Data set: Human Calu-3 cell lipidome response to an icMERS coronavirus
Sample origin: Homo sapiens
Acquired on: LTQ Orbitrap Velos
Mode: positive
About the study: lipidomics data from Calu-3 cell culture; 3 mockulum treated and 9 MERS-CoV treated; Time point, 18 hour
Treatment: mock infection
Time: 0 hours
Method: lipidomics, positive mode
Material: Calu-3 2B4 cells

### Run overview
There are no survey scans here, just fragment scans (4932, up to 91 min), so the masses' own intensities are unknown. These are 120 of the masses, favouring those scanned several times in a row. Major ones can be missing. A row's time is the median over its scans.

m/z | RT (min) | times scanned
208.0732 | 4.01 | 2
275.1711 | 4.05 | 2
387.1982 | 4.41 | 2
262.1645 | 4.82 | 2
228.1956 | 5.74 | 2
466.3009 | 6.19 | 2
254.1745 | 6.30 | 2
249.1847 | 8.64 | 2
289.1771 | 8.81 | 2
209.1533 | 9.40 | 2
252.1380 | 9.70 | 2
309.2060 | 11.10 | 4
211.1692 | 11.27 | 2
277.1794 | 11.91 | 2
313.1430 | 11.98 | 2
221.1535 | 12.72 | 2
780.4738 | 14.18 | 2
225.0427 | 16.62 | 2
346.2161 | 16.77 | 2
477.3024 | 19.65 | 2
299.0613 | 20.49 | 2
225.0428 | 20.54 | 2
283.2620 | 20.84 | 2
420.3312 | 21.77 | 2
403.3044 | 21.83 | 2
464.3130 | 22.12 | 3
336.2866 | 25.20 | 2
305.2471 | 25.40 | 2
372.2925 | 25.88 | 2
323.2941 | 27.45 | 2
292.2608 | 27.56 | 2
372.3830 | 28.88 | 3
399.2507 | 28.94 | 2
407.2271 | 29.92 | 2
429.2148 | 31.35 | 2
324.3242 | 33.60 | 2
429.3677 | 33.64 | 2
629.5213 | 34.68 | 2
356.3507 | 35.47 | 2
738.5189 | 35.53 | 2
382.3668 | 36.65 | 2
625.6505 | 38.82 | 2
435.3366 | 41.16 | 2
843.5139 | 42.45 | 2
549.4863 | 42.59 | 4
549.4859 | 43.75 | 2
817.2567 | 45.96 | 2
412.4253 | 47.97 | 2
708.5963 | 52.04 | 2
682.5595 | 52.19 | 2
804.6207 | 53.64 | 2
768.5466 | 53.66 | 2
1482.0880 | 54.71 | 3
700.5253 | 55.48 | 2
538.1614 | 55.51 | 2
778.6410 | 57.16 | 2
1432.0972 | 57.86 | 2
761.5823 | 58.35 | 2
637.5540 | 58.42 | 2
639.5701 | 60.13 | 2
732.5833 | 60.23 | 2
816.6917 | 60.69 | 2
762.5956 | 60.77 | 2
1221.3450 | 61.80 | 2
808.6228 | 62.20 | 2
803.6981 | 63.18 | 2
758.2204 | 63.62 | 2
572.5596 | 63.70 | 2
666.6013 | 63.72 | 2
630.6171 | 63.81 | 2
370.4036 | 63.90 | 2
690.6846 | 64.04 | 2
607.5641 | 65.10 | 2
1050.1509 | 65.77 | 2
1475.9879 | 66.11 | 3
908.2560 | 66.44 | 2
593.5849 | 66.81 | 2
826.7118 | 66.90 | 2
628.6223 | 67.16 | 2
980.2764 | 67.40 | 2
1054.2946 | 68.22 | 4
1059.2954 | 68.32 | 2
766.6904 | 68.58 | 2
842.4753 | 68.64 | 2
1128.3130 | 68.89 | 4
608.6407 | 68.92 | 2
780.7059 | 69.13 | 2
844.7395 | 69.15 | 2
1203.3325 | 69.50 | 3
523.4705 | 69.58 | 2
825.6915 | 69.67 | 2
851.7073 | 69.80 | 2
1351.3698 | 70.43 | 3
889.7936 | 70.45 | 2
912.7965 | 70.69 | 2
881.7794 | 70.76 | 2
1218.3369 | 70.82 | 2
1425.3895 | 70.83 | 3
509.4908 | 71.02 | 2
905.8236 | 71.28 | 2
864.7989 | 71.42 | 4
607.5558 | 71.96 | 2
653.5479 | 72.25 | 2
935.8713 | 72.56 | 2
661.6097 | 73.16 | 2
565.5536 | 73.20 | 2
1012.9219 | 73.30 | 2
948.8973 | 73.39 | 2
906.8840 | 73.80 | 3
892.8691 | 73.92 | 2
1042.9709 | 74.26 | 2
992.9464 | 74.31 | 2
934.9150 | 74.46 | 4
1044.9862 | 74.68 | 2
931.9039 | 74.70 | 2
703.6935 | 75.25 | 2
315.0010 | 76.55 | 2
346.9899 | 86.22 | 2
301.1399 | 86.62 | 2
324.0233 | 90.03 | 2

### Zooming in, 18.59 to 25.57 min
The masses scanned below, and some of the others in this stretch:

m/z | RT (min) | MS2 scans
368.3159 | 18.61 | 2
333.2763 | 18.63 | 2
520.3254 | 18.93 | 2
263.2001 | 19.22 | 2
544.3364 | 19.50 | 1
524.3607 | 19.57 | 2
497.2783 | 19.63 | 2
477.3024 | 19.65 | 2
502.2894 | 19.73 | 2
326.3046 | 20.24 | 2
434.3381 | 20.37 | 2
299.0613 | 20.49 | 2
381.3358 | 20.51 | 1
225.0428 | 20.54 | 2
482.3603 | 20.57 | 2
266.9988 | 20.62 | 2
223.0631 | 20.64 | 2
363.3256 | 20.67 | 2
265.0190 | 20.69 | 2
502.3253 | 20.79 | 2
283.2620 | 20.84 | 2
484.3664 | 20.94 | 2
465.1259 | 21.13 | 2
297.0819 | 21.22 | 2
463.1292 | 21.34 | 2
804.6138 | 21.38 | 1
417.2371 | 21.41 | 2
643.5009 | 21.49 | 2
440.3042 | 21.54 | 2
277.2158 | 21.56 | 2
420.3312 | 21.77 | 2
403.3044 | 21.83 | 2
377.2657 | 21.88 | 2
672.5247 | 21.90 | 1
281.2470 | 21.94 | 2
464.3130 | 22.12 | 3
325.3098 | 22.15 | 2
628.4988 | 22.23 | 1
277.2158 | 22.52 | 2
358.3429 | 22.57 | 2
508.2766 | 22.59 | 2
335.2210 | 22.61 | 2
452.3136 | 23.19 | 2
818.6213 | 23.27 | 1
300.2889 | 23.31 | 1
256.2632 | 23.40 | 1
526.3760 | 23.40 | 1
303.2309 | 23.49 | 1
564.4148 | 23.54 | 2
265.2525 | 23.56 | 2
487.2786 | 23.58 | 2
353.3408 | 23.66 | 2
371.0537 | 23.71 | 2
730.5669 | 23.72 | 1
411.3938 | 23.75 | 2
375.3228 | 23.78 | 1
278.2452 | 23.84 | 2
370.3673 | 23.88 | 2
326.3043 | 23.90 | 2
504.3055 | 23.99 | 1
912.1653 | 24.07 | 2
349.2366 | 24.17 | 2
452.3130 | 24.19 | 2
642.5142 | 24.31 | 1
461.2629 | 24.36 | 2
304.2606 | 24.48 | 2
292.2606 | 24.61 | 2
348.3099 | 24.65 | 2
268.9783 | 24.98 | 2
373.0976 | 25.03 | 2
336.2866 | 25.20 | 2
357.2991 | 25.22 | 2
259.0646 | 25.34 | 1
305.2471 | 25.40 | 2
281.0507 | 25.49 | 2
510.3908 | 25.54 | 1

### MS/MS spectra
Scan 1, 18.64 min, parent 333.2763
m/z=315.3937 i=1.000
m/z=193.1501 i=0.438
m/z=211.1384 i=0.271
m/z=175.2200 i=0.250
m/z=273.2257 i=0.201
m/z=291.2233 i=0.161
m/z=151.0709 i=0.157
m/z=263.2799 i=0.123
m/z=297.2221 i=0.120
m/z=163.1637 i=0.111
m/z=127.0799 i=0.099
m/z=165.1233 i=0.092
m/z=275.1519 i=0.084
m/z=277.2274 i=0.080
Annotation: Tentative composition C20H38NaO2+. Another ion of the same compound would help confirm this. Some main peaks are unassigned, so the spectrum may be mixed.

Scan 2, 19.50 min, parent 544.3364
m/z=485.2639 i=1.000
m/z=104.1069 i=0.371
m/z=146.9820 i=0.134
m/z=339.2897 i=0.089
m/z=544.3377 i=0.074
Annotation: Likely the lipid LPC 20:4 (C28H50NO7P, [M+H]+).
Fragment ions:
- m/z 544.3377 C28H51NO7P+ precursor
- m/z 485.2639 C25H42O7P+ (C3H9N lost)
- m/z 339.2897 C21H39O3+
- m/z 104.1069 C5H14NO+

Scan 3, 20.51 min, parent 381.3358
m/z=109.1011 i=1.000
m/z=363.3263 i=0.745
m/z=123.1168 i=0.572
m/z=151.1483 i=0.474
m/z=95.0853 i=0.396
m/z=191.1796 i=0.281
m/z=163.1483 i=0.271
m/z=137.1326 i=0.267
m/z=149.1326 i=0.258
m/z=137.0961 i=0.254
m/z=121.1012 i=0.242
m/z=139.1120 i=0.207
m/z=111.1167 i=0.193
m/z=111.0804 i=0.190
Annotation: C24H45O3+; most likely C24H44O3 as [M+H]+. No structure assigned.
Fragment ions:
- m/z 363.3263 C24H43O2+ (H2O lost)
- m/z 191.1796 C14H23+ (C10H22O3 lost)
- m/z 163.1483 C12H19+
- m/z 151.1483 C11H19+
- m/z 149.1326 C11H17+
- m/z 139.1120 C9H15O+
- m/z 137.1326 C10H17+
- m/z 137.0961 C9H13O+
- m/z 123.1168 C9H15+
- m/z 121.1012 C9H13+
- m/z 111.1167 C8H15+
- m/z 111.0804 C7H11O+
- m/z 109.1011 C8H13+
- m/z 95.0853 C7H11+

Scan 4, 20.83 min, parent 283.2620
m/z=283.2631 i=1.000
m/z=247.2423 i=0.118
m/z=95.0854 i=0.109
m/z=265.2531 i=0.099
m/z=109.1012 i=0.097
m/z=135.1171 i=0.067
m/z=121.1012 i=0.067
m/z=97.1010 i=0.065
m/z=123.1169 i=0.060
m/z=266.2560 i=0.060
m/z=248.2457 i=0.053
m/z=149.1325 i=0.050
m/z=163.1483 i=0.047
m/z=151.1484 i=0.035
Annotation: C18H35O2+; most likely C18H34O2 as [M+H]+. No structure assigned.
Fragment ions:
- m/z 283.2631 C18H35O2+ precursor
- m/z 265.2531 C18H33O+ (H2O lost)
- m/z 247.2423 C18H31+ (2 H2O lost)
- m/z 151.1484 C11H19+ (C7H16O2 lost)
- m/z 149.1325 C11H17+
- m/z 135.1171 C10H15+
- m/z 123.1169 C9H15+ (C9H20O2 lost)
- m/z 121.1012 C9H13+
- m/z 109.1012 C8H13+ (C10H22O2 lost)
- m/z 97.1010 C7H13+ (C11H22O2 lost)
- m/z 95.0854 C7H11+ (C11H24O2 lost)

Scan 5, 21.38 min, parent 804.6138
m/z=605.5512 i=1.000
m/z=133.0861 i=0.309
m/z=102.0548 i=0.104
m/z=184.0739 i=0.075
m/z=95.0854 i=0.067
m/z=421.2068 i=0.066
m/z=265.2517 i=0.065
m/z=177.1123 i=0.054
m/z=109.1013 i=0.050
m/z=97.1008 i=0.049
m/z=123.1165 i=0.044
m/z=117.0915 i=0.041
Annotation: By mass alone: 102.0548 C4H8NO2+, 95.0854 C7H11+. Formula: undetermined. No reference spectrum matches.

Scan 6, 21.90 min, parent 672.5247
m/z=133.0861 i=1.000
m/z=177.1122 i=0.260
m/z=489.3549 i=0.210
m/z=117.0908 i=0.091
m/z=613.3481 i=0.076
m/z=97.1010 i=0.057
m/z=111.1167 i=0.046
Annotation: C34H74NO11+; most likely C34H70O11 as [M+NH4]+. No structure assigned.
Candidates for C34H70O11 [M+NH4]+, with the chance of each:
- CCCCCCCCCCCCCCOCCOCCOCCOCCOCCOCCOCCOCCOCCOCCO: 49%
- something else: 51%
Fragment ions:
- m/z 177.1122 C8H17O4+
- m/z 133.0861 C6H13O3+
- m/z 117.0908 C6H13O2+
- m/z 111.1167 C8H15+
- m/z 97.1010 C7H13+

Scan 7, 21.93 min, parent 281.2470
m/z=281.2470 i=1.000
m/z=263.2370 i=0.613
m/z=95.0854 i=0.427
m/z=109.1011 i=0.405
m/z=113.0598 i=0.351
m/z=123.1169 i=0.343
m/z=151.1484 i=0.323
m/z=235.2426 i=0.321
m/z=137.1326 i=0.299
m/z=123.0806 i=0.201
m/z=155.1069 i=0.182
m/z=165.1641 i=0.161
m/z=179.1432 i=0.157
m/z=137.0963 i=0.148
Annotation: Ion formula C18H33O2+; adduct and structure open.
Fragment ions:
- m/z 281.2470 C18H33O2+ precursor
- m/z 263.2370 C18H31O+ (H2O lost)
- m/z 235.2426 C17H31+ (CH2O2 lost)
- m/z 179.1432 C12H19O+ (C6H14O lost)
- m/z 165.1641 C12H21+ (C6H12O2 lost)
- m/z 155.1069 C9H15O2+ (C9H18 lost)
- m/z 151.1484 C11H19+ (C7H14O2 lost)
- m/z 137.1326 C10H17+ (C8H16O2 lost)
- m/z 137.0963 C9H13O+ (C9H20O lost)
- m/z 123.1169 C9H15+ (C9H18O2 lost)
- m/z 123.0806 C8H11O+ (C10H22O lost)
- m/z 113.0598 C6H9O2+ (C12H24 lost)
- m/z 109.1011 C8H13+ (C10H20O2 lost)
- m/z 95.0854 C7H11+ (C11H22O2 lost)

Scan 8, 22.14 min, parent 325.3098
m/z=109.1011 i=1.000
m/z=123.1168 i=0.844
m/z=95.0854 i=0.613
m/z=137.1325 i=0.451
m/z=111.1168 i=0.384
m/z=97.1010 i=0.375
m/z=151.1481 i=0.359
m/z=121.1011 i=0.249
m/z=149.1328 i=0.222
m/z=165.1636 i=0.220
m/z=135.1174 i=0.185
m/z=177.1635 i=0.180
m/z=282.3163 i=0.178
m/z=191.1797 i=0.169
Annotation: C21H41O2+; most likely C21H40O2 as [M+H]+. No structure assigned.
Fragment ions:
- m/z 177.1635 C13H21+
- m/z 165.1636 C12H21+ (C9H20O2 lost)
- m/z 151.1481 C11H19+ (C10H22O2 lost)
- m/z 149.1328 C11H17+
- m/z 137.1325 C10H17+ (C11H24O2 lost)
- m/z 135.1174 C10H15+
- m/z 123.1168 C9H15+
- m/z 121.1011 C9H13+
- m/z 111.1168 C8H15+
- m/z 109.1011 C8H13+
- m/z 97.1010 C7H13+
- m/z 95.0854 C7H11+

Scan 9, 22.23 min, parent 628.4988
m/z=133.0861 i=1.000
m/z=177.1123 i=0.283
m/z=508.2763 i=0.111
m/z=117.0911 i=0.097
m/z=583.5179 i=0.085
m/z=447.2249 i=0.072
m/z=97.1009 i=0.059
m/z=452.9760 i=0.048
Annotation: C32H70NO10+; most likely C32H66O10 as [M+NH4]+. No structure assigned. Likely class: Organooxygen compounds.
Candidates for C32H66O10 [M+NH4]+, with the chance of each:
- CCCCCCCCCCCCCCOCCOCCOCCOCCOCCOCCOCCOCCOCCO: 50%
- something else: 50%
Fragment ions:
- m/z 177.1123 C8H17O4+
- m/z 133.0861 C6H13O3+
- m/z 117.0911 C6H13O2+
- m/z 97.1009 C7H13+

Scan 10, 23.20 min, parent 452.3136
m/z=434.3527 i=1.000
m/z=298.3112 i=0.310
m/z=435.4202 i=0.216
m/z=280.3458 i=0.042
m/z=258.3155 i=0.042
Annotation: Ion formula C22H47NO6P+; adduct and structure open. A better scan would help confirm this. Some main peaks are unassigned, so the spectrum may be mixed.

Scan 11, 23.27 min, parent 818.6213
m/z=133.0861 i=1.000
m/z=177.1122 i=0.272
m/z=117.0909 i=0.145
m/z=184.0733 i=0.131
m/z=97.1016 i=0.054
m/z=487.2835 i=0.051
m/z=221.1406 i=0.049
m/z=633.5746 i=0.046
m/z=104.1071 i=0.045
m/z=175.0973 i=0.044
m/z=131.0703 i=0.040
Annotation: C41H88NO14+; most likely C41H84O14 as [M+NH4]+. No structure assigned.
Candidates for C41H84O14 [M+NH4]+, with the chance of each:
- CCCCCCCCCCCCCCCOCCOCCOCCOCCOCCOCCOCCOCCOCCOCCOCCOCCOCCO: 43%
- something else: 57%
Fragment ions:
- m/z 177.1122 C8H17O4+
- m/z 175.0973 C8H15O4+
- m/z 133.0861 C6H13O3+
- m/z 131.0703 C6H11O3+
- m/z 117.0909 C6H13O2+
- m/z 97.1016 C7H13+

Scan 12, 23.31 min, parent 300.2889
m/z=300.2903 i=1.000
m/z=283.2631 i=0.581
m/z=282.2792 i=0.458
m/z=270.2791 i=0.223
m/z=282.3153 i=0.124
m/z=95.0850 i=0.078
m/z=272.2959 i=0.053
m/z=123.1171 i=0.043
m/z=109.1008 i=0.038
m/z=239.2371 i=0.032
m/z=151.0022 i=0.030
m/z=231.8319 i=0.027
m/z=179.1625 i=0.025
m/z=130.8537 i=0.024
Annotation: C18H38NO2+; most likely C18H37NO2 as [M+H]+. No structure assigned. Likely class: Organonitrogen compounds.
Fragment ions:
- m/z 300.2903 C18H38NO2+ precursor
- m/z 283.2631 C18H35O2+ (NH3 lost)
- m/z 282.2792 C18H36NO+ (H2O lost)
- m/z 272.2959 C17H38NO+ (CO lost)
- m/z 270.2791 C17H36NO+ (CH2O lost)
- m/z 239.2371 C16H31O+ (C2H7NO lost)
- m/z 123.1171 C9H15+
- m/z 109.1008 C8H13+
- m/z 95.0850 C7H11+

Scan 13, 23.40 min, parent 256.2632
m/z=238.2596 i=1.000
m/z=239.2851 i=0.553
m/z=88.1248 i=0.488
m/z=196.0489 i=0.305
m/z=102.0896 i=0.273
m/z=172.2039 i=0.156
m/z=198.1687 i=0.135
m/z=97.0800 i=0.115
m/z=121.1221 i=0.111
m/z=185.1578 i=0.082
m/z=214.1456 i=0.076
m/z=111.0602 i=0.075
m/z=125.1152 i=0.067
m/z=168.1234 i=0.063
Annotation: Tentative composition C16H34NO+. A better scan would help confirm this. Some main peaks are unassigned, so the spectrum may be mixed.

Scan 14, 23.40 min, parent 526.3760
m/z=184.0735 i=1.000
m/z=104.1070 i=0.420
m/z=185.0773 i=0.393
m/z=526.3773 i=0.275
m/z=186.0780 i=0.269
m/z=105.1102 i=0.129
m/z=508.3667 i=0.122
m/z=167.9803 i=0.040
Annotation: Ion formula C26H55NO7P+; adduct and structure open. What was isolated is the M+2 isotope of that ion.

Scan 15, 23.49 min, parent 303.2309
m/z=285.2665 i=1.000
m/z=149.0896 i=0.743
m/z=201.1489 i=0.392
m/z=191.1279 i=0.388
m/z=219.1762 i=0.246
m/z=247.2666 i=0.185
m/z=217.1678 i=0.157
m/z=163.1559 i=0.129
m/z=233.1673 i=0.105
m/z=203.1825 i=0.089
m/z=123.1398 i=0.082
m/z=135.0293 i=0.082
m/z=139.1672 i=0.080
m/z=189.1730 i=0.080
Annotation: Ion formula C20H31O2+; adduct and structure open. A better scan would help confirm this. Some main peaks are unassigned, so the spectrum may be mixed.

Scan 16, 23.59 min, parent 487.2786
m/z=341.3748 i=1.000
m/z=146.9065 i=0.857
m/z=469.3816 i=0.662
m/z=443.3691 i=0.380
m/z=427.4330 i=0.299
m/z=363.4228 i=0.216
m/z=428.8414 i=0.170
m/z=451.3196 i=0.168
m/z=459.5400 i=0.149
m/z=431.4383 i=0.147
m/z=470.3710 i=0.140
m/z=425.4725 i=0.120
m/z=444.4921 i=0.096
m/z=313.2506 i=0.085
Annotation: Tentative composition C23H45NaO7P+. A better scan would help confirm this. Some main peaks are unassigned, so the spectrum may be mixed.

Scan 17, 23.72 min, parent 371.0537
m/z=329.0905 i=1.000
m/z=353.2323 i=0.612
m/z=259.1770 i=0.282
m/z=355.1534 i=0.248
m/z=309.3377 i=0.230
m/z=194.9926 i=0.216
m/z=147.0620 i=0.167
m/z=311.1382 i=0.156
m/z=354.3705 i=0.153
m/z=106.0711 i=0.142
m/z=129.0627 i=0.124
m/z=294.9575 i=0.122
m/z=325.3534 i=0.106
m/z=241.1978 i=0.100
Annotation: Likely metal adduct ion. A better scan would help confirm this.

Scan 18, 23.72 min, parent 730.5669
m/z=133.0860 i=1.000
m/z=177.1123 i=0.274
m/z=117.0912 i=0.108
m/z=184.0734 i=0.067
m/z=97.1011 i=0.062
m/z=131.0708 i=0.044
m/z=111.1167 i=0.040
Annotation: Tentatively CCCCCCCCCCCCCCCOCCOCCOCCOCCOCCOCCOCCOCCOCCOCCOCCO or a related isomer (C37H76O12, [M+NH4]+). Likely class: Organooxygen compounds.
Fragment ions:
- m/z 177.1123 C8H17O4+
- m/z 133.0860 C6H13O3+
- m/z 131.0708 C6H11O3+
- m/z 117.0912 C6H13O2+
- m/z 111.1167 C8H15+
- m/z 97.1011 C7H13+

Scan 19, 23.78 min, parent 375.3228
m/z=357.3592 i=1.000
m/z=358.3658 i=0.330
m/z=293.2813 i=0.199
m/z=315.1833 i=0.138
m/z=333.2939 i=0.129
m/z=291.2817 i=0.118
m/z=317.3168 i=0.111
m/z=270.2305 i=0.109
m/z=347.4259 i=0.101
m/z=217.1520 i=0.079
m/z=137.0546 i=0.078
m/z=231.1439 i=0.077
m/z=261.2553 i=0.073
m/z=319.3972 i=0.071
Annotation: Ion formula C23H44NaO2+; adduct and structure open. Another ion of the same compound would help confirm this. Some main peaks are unassigned, so the spectrum may be mixed.

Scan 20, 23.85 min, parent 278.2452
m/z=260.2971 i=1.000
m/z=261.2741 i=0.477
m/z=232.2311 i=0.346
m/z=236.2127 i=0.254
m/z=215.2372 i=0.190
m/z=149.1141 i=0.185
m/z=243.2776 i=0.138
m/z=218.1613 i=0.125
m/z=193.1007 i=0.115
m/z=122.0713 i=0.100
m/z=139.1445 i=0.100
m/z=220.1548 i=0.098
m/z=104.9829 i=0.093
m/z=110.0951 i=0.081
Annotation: Tentative composition C16H33NNaO+. Another ion of the same compound would help confirm this. Some main peaks are unassigned, so the spectrum may be mixed.

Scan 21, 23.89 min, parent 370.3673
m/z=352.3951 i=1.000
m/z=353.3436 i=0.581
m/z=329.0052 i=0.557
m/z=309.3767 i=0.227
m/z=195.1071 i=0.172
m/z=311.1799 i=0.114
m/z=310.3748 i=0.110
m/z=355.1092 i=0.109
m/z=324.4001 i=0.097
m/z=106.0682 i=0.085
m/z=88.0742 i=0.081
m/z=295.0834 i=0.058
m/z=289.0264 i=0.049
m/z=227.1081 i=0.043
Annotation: Tentative composition C23H48NO2+. Some main peaks are unassigned, so the spectrum may be mixed.

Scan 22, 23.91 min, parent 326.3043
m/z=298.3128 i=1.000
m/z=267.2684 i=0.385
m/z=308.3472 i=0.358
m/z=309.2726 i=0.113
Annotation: Tentative composition C20H40NO2+.

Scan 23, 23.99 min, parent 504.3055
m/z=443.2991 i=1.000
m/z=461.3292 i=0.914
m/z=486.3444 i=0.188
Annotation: Tentative composition C23H48NNaO7P+. A better scan would help confirm this.

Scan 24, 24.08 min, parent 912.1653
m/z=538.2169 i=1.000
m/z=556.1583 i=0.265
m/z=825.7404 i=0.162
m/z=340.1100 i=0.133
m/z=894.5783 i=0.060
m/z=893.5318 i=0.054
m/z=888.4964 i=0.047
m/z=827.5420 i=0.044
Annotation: [M+H]+ of C27H44N7O20P3S; best candidate, uncertain: 3-Hydroxy-3-methylglutaryl-CoA, CC(O)(CC(=O)O)CC(=O)SCCNC(=O)CCNC(=O)C(O)C(C)(C)COP(=O)(O)OP(=O)(O)OCC1OC(n2cnc3c(N)ncnc32)C(O)C1OP(=O)(O)O. A better scan would help confirm this.
Candidates for C27H44N7O20P3S [M+H]+, with the chance of each:
- 3-Hydroxy-3-methylglutaryl-CoA, CC(O)(CC(=O)O)CC(=O)SCCNC(=O)CCNC(=O)C(O)C(C)(C)COP(=O)(O)OP(=O)(O)OCC1OC(n2cnc3c(N)ncnc32)C(O)C1OP(=O)(O)O: 52%
- 3-Hydroxyadipyl-CoA, CC(C)(COP(=O)(O)OP(=O)(O)OCC1OC(n2cnc3c(N)ncnc32)C(O)C1OP(=O)(O)O)C(O)C(=O)NCCC(=O)NCCSC(=O)CC(O)CCC(=O)O: 8%
- 2-hydroxyadipoyl-CoA, CC(C)(COP(=O)(O)OP(=O)(O)OCC1OC(n2cnc3c(N)ncnc32)C(O)C1OP(=O)(O)O)C(O)C(=O)NCCC(=O)NCCSC(=O)C(O)CCCC(=O)O: 4%
- CC(O)(CCC(=O)SCCNC(=O)CCNC(=O)C(O)C(C)(C)COP(=O)(O)OP(=O)(O)OCC1OC(n2cnc3c(N)ncnc32)C(O)C1OP(=O)(O)O)C(=O)O: 3%
- something else: 33%

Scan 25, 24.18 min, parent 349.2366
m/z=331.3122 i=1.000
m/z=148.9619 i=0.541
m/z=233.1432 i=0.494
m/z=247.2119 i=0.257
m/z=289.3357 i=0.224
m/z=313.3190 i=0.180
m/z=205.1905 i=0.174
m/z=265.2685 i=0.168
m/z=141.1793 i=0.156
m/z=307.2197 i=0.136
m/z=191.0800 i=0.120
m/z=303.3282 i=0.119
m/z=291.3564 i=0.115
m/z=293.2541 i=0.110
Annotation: Ion formula C21H33O4+; adduct and structure open. A better scan would help confirm this. Some main peaks are unassigned, so the spectrum may be mixed.

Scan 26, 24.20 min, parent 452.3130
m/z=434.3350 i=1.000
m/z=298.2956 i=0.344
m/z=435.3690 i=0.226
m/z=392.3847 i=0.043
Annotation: Ion formula C22H47NO6P+; adduct and structure open. A better scan would help confirm this. Some main peaks are unassigned, so the spectrum may be mixed.

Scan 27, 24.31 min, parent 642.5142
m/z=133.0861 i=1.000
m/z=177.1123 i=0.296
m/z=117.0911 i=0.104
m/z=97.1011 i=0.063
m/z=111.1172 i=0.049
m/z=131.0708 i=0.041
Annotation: C33H72NO10+; most likely C33H68O10 as [M+NH4]+. No structure assigned.
Fragment ions:
- m/z 177.1123 C8H17O4+
- m/z 133.0861 C6H13O3+
- m/z 131.0708 C6H11O3+
- m/z 117.0911 C6H13O2+
- m/z 111.1172 C8H15+
- m/z 97.1011 C7H13+

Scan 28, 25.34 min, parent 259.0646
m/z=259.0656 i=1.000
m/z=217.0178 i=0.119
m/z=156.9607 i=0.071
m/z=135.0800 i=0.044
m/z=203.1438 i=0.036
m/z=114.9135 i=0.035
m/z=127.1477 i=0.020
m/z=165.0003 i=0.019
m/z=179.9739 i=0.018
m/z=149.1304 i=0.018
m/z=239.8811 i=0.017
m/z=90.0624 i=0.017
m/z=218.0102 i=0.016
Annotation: Mass differences fit C3H6 to 217.0178. Candidate ion formulas, none certain: C13H17Cl2O+ 0.15. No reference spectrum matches.

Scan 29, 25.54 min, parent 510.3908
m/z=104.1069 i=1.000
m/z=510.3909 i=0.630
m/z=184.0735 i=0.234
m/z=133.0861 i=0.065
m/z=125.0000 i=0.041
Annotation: C26H56NO6P, seen as [M+H]+: LPC O-18:0.
Fragment ions:
- m/z 510.3909 C26H57NO6P+ precursor
- m/z 184.0735 C5H15NO4P+
- m/z 125.0000 C2H6O4P+
- m/z 104.1069 C5H14NO+

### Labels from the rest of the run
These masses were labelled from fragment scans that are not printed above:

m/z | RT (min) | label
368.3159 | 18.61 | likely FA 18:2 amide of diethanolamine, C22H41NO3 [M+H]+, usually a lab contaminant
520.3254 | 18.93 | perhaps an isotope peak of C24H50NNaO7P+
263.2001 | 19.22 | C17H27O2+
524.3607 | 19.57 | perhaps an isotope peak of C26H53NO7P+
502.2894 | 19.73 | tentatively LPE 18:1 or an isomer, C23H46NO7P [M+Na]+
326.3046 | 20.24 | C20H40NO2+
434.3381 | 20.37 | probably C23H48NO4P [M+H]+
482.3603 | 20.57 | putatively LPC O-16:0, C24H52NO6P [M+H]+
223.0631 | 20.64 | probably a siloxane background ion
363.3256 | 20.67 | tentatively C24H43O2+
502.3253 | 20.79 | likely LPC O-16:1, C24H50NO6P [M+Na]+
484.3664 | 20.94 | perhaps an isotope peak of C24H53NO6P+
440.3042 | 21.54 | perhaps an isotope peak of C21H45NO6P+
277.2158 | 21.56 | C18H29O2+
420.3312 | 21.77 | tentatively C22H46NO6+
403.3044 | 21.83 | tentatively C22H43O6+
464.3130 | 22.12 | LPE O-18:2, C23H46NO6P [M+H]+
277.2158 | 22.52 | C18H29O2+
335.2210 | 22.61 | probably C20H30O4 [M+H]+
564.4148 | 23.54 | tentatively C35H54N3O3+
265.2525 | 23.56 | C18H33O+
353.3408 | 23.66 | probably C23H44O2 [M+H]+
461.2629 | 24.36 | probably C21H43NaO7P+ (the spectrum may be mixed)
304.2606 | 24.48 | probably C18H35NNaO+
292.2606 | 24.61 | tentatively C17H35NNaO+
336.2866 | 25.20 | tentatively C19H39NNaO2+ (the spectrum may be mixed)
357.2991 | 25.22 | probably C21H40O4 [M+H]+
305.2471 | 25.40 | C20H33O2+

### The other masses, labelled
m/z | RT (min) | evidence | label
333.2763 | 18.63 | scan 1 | tentatively C20H38NaO2+ (the spectrum may be mixed)
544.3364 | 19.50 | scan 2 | likely LPC 20:4, C28H50NO7P [M+H]+
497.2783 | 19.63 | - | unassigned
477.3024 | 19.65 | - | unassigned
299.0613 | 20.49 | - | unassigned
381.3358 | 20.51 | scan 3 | probably C24H44O3 [M+H]+
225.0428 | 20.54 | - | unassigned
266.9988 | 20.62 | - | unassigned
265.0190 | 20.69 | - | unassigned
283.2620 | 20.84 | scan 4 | probably C18H34O2 [M+H]+
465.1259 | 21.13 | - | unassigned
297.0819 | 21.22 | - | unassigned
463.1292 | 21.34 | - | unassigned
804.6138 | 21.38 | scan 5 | unassigned
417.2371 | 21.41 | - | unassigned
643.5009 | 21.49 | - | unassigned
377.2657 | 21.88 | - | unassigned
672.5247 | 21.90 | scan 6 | probably C34H70O11 [M+NH4]+
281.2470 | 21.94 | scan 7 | C18H33O2+
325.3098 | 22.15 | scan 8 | probably C21H40O2 [M+H]+
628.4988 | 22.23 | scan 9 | probably C32H66O10 [M+NH4]+
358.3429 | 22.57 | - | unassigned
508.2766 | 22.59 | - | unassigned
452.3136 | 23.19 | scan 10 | probably C22H47NO6P+ (the spectrum may be mixed)
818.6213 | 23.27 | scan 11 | probably C41H84O14 [M+NH4]+
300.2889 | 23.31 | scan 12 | probably C18H37NO2 [M+H]+
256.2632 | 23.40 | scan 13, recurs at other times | tentatively C16H34NO+ (the spectrum may be mixed) (perhaps background, or a peak's tail)
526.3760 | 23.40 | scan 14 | perhaps an isotope peak of C26H55NO7P+
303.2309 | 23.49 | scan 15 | probably C20H31O2+ (the spectrum may be mixed)
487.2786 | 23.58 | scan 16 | tentatively C23H45NaO7P+ (the spectrum may be mixed)
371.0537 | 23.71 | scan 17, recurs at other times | probably a metal adduct ion (perhaps background, or a peak's tail)
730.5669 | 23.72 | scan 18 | tentatively CCCCCCCCCCCCCCCOCCOCCOCCOCCOCCOCCOCCOCCOCCOCCOCCO or an isomer, C37H76O12 [M+NH4]+, usually a lab contaminant
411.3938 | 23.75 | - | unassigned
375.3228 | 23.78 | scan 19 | probably C23H44NaO2+ (the spectrum may be mixed)
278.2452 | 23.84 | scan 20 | tentatively C16H33NNaO+ (the spectrum may be mixed)
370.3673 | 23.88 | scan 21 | tentatively C23H48NO2+ (the spectrum may be mixed)
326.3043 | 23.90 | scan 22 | tentatively C20H40NO2+
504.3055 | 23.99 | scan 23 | tentatively C23H48NNaO7P+
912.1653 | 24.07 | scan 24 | tentatively 3-Hydroxy-3-methylglutaryl-CoA, C27H44N7O20P3S [M+H]+
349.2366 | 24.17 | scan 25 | probably C21H33O4+ (the spectrum may be mixed)
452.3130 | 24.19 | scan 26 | probably C22H47NO6P+ (the spectrum may be mixed)
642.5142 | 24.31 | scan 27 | probably C33H68O10 [M+NH4]+
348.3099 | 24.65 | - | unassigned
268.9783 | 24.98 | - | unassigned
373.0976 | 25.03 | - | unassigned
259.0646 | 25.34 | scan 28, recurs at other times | unassigned (perhaps background, or a peak's tail)
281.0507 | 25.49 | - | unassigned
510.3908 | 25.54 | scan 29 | putatively LPC O-18:0, C26H56NO6P [M+H]+